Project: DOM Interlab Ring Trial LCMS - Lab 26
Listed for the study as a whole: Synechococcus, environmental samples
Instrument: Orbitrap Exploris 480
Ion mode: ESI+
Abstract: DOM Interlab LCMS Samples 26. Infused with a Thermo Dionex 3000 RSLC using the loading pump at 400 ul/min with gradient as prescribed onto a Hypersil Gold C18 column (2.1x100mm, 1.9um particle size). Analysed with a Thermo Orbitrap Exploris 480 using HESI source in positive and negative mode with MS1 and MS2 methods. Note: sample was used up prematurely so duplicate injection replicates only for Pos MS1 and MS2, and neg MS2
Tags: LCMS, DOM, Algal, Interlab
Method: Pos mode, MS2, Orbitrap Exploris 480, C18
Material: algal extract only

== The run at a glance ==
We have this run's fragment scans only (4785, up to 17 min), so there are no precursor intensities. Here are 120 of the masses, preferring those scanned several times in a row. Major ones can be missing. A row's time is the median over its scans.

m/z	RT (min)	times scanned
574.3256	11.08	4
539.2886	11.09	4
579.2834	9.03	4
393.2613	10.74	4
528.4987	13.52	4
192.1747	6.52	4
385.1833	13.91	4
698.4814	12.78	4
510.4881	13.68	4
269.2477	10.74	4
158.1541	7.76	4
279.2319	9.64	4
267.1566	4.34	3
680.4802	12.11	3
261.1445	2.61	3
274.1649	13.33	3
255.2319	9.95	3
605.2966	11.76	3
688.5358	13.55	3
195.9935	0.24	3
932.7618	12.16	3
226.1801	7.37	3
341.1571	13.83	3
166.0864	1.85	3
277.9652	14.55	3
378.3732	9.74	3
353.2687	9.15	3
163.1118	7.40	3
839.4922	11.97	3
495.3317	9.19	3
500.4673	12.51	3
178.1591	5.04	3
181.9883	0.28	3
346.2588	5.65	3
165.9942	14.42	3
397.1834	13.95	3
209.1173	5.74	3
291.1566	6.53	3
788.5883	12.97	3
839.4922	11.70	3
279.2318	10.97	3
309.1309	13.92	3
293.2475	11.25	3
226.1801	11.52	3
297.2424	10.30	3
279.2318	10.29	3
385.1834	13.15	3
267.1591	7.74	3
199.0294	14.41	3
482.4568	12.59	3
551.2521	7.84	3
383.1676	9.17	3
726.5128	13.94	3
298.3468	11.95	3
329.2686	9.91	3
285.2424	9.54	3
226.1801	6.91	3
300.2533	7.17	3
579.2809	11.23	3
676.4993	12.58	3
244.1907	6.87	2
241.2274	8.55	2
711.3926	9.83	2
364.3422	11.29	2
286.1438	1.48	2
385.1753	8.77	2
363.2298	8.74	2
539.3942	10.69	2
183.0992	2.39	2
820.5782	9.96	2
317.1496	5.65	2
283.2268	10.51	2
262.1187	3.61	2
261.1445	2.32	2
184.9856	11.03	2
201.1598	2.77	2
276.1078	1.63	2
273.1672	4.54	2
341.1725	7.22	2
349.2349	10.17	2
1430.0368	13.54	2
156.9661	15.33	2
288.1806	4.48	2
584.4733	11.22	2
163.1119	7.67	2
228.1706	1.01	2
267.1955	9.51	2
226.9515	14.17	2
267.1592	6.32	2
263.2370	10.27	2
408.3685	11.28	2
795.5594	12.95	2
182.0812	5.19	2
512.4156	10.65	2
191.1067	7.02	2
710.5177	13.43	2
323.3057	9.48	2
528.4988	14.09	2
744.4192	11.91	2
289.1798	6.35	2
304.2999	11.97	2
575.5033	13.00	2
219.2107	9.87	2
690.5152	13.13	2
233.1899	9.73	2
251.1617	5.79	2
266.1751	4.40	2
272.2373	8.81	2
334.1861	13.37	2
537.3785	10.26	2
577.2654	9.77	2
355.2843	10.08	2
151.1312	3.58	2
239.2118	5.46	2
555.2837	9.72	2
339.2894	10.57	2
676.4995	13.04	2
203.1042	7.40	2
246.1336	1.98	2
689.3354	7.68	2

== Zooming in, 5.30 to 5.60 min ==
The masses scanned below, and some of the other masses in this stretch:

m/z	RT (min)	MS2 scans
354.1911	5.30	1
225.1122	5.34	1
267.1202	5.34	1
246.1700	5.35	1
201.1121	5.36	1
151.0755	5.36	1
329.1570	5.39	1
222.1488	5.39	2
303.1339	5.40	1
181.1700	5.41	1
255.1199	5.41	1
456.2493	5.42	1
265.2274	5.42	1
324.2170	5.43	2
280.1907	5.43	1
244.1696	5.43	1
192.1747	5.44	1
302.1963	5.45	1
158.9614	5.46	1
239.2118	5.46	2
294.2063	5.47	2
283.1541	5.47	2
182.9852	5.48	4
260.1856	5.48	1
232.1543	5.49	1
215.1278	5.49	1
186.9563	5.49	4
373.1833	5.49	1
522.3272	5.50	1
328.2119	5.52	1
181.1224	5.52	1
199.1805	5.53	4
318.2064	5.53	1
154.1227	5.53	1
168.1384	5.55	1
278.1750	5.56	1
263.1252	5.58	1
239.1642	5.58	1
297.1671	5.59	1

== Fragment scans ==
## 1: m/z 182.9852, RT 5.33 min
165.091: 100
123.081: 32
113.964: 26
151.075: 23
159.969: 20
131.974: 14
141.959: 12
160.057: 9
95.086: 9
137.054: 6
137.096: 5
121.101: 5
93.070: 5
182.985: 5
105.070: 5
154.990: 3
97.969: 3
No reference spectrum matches. No formula scored well.

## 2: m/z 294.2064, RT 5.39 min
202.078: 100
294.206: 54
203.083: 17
Tentative composition C17H28NO3+. Much of the strong signal is not assigned to this ion.

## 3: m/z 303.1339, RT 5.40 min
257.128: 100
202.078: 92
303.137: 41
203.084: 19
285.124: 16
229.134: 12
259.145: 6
Likely formula C16H18N2O4 ([M+H]+, ion C16H19N2O4+).
Peak formulas, by exact mass: 229.134 = C14H17N2O+; 257.128 = C15H17N2O2+; 259.145 = C15H19N2O2+; 285.124 = C16H17N2O3+; 303.137 = precursor

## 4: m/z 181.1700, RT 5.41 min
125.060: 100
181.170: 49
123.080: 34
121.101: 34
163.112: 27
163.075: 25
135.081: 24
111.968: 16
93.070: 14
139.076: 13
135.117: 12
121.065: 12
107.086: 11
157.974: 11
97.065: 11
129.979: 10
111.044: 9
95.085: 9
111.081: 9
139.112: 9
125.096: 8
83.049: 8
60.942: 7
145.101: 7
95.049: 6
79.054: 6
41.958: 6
Tentative composition C11H21N2+.

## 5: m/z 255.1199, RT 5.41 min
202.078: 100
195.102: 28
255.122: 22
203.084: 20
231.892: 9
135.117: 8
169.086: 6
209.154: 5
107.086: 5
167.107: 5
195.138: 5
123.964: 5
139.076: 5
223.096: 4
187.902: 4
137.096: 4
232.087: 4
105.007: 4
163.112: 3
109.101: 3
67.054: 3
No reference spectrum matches. No formula scored well.

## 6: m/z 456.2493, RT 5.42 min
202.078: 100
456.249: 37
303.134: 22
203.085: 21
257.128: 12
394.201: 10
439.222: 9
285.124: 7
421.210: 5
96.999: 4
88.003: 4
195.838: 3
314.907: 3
The ion is C25H34N3O5+. This scan alone may not settle the call.
Peak formulas, by exact mass: 257.128 = C15H17N2O2+; 285.124 = C16H17N2O3+; 303.134 = C16H19N2O4+; 394.201 = C24H28NO4+; 439.222 = C25H31N2O5+; 456.249 = precursor

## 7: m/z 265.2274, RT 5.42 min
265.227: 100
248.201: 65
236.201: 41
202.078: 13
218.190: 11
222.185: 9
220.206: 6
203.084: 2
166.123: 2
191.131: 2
The ion is C16H29N2O+.
Peak formulas, by exact mass: 218.190 = C15H24N+; 220.206 = C15H26N+; 222.185 = C14H24NO+; 236.201 = C15H26NO+; 248.201 = C16H26NO+; 265.227 = precursor

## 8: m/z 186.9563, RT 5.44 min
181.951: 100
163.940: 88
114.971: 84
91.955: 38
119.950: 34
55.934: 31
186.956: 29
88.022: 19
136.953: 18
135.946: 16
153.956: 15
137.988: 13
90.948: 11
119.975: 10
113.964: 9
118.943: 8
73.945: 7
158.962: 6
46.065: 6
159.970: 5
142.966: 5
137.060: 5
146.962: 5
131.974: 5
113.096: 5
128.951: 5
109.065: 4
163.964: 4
Reads as inorganic or metal-containing ion.

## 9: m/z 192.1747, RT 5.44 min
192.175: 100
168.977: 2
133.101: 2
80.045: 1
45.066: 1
Tentative composition C13H22N+.

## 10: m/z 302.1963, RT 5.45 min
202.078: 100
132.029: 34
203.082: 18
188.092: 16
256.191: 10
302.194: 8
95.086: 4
Tentative composition C15H28NO5+. This spectrum alone may not be enough to confirm it. Much of the strong signal is not assigned to this ion.

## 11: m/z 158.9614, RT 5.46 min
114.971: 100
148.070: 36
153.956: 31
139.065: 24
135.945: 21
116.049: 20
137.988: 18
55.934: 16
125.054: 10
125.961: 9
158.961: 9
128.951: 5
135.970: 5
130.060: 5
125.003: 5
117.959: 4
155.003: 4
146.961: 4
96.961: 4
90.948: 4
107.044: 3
Reads as salt cluster ion. This scan alone may not settle the call.

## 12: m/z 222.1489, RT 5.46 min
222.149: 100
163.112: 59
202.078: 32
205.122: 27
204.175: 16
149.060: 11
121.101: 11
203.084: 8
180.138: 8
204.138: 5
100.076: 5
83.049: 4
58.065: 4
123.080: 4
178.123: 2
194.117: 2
The ion is C13H20NO2+.
Peak formulas, by exact mass: 58.065 = C3H8N+; 83.049 = C5H7O+; 100.076 = C5H10NO+; 121.101 = C9H13+; 123.080 = C8H11O+; 149.060 = C9H9O2+; 163.112 = C11H15O+; 178.123 = C11H16NO+; 180.138 = C11H18NO+; 204.138 = C13H18NO+; 205.122 = C13H17O2+; 222.149 = precursor

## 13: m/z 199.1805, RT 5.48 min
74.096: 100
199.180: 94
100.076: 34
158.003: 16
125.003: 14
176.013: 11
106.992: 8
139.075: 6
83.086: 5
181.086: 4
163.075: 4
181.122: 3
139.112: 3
[M+H]+ of C11H22N2O; a weak lead is 3-cyclohexyl-1,1-diethylurea, CCN(CC)C(=O)NC1CCCCC1 or something close to it. Likely class: Organic carbonic acids and derivatives.
Peak formulas, by exact mass: 74.096 = C4H12N+; 83.086 = C6H11+; 100.076 = C5H10NO+; 199.180 = precursor
Ranked candidates for C11H22N2O [M+H]+: 3-cyclohexyl-1,1-diethylurea, CCN(CC)C(=O)NC1CCCCC1: 47%; not listed: 53%

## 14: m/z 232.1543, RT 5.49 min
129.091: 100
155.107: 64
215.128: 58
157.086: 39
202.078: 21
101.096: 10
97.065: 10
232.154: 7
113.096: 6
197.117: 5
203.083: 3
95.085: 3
The ion is C11H22NO4+.
Peak formulas, by exact mass: 97.065 = C6H9O+; 101.096 = C6H13O+; 113.096 = C7H13O+; 129.091 = C7H13O2+; 155.107 = C9H15O2+; 157.086 = C8H13O3+; 197.117 = C11H17O3+; 215.128 = C11H19O4+; 232.154 = precursor

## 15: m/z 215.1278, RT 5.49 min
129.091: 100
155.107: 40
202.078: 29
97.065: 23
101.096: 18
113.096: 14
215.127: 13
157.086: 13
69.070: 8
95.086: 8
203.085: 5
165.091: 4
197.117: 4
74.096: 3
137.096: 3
The ion is C11H19O4+.
Peak formulas, by exact mass: 69.070 = C5H9+; 95.086 = C7H11+; 97.065 = C6H9O+; 101.096 = C6H13O+; 113.096 = C7H13O+; 129.091 = C7H13O2+; 155.107 = C9H15O2+; 157.086 = C8H13O3+; 165.091 = C10H13O2+; 215.127 = precursor

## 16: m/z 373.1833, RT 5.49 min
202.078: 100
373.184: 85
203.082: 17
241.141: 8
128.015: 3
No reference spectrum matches. Tentative formulas, best first: C16H30NaO8+ 0.09.

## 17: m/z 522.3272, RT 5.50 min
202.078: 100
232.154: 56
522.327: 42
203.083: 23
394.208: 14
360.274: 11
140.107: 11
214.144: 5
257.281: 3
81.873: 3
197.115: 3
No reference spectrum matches. No formula scored well. Precursor loses C6H10O5 to 360.274. Small ions: 140.107 C8H14NO+.

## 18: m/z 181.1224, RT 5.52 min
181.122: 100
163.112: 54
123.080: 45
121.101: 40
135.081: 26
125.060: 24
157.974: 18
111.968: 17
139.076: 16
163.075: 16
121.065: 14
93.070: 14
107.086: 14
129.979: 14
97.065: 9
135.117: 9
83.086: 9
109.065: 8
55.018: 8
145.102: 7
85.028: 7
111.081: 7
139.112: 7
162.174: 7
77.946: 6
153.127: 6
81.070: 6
The ion is C11H17O2+.
Peak formulas, by exact mass: 55.018 = C3H3O+; 81.070 = C6H9+; 83.086 = C6H11+; 85.028 = C4H5O2+; 93.070 = C7H9+; 97.065 = C6H9O+; 107.086 = C8H11+; 109.065 = C7H9O+; 111.081 = C7H11O+; 121.065 = C8H9O+; 121.101 = C9H13+; 123.080 = C8H11O+; 125.060 = C7H9O2+; 135.081 = C9H11O+; 135.117 = C10H15+; 139.076 = C8H11O2+; 139.112 = C9H15O+; 145.102 = C11H13+; 153.127 = C10H17O+; 163.112 = C11H15O+; 181.122 = precursor

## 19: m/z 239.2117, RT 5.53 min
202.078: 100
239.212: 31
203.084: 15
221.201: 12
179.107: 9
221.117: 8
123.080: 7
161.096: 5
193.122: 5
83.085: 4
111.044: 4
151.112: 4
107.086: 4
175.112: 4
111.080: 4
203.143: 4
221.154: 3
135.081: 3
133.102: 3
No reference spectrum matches. No formula scored well. Precursor loses H2O to 221.201. Small ions: 123.080 C8H11O+.

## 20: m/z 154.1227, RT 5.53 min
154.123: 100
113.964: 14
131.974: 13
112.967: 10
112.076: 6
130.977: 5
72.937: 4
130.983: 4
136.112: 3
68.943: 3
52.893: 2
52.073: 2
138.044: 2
Likely formula C9H15NO ([M+H]+, ion C9H16NO+).

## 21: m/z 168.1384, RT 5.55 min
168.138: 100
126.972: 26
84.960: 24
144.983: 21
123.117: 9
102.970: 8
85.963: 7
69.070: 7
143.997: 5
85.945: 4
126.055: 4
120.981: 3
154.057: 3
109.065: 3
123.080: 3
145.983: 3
Tentative composition C10H18NO+.

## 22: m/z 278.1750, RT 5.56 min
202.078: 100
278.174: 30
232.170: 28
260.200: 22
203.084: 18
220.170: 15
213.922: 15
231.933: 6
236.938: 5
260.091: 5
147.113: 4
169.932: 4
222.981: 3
The ion is C16H24NO3+. Another ion of the same compound would help confirm this.

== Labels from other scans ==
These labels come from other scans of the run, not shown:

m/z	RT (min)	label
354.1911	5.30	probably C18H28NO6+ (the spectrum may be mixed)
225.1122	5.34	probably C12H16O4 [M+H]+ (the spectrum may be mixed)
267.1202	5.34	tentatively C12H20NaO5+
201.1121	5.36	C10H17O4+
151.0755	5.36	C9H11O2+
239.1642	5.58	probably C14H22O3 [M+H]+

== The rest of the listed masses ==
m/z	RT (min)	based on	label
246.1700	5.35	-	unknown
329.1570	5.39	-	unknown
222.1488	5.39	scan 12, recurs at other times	C13H20NO2+ (perhaps background, or a peak's tail)
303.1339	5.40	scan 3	probably C16H18N2O4 [M+H]+
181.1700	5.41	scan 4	tentatively C11H21N2+
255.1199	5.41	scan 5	unknown
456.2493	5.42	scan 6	probably C25H34N3O5+
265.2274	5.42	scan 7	C16H29N2O+
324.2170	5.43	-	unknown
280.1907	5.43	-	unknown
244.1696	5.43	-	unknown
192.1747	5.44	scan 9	tentatively C13H22N+
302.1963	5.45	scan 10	tentatively C15H28NO5+ (the spectrum may be mixed)
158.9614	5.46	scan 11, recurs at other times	probably a salt cluster ion (perhaps background, or a peak's tail)
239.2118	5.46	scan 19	unknown
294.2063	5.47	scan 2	tentatively C17H28NO3+ (the spectrum may be mixed)
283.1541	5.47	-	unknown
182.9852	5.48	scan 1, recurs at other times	unknown (perhaps background, or a peak's tail)
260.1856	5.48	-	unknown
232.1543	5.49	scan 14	C11H22NO4+
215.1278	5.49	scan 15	C11H19O4+
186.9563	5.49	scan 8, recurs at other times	probably an inorganic or metal-containing ion (perhaps background, or a peak's tail)
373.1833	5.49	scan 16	unknown
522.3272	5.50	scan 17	unknown
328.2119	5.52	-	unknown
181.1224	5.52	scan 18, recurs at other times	C11H17O2+ (perhaps background, or a peak's tail)
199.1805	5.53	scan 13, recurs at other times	tentatively 3-cyclohexyl-1,1-diethylurea or an isomer, C11H22N2O [M+H]+ (perhaps background, or a peak's tail)
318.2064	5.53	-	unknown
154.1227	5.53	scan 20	probably C9H15NO [M+H]+
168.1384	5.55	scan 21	tentatively C10H18NO+
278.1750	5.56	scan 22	probably C16H24NO3+
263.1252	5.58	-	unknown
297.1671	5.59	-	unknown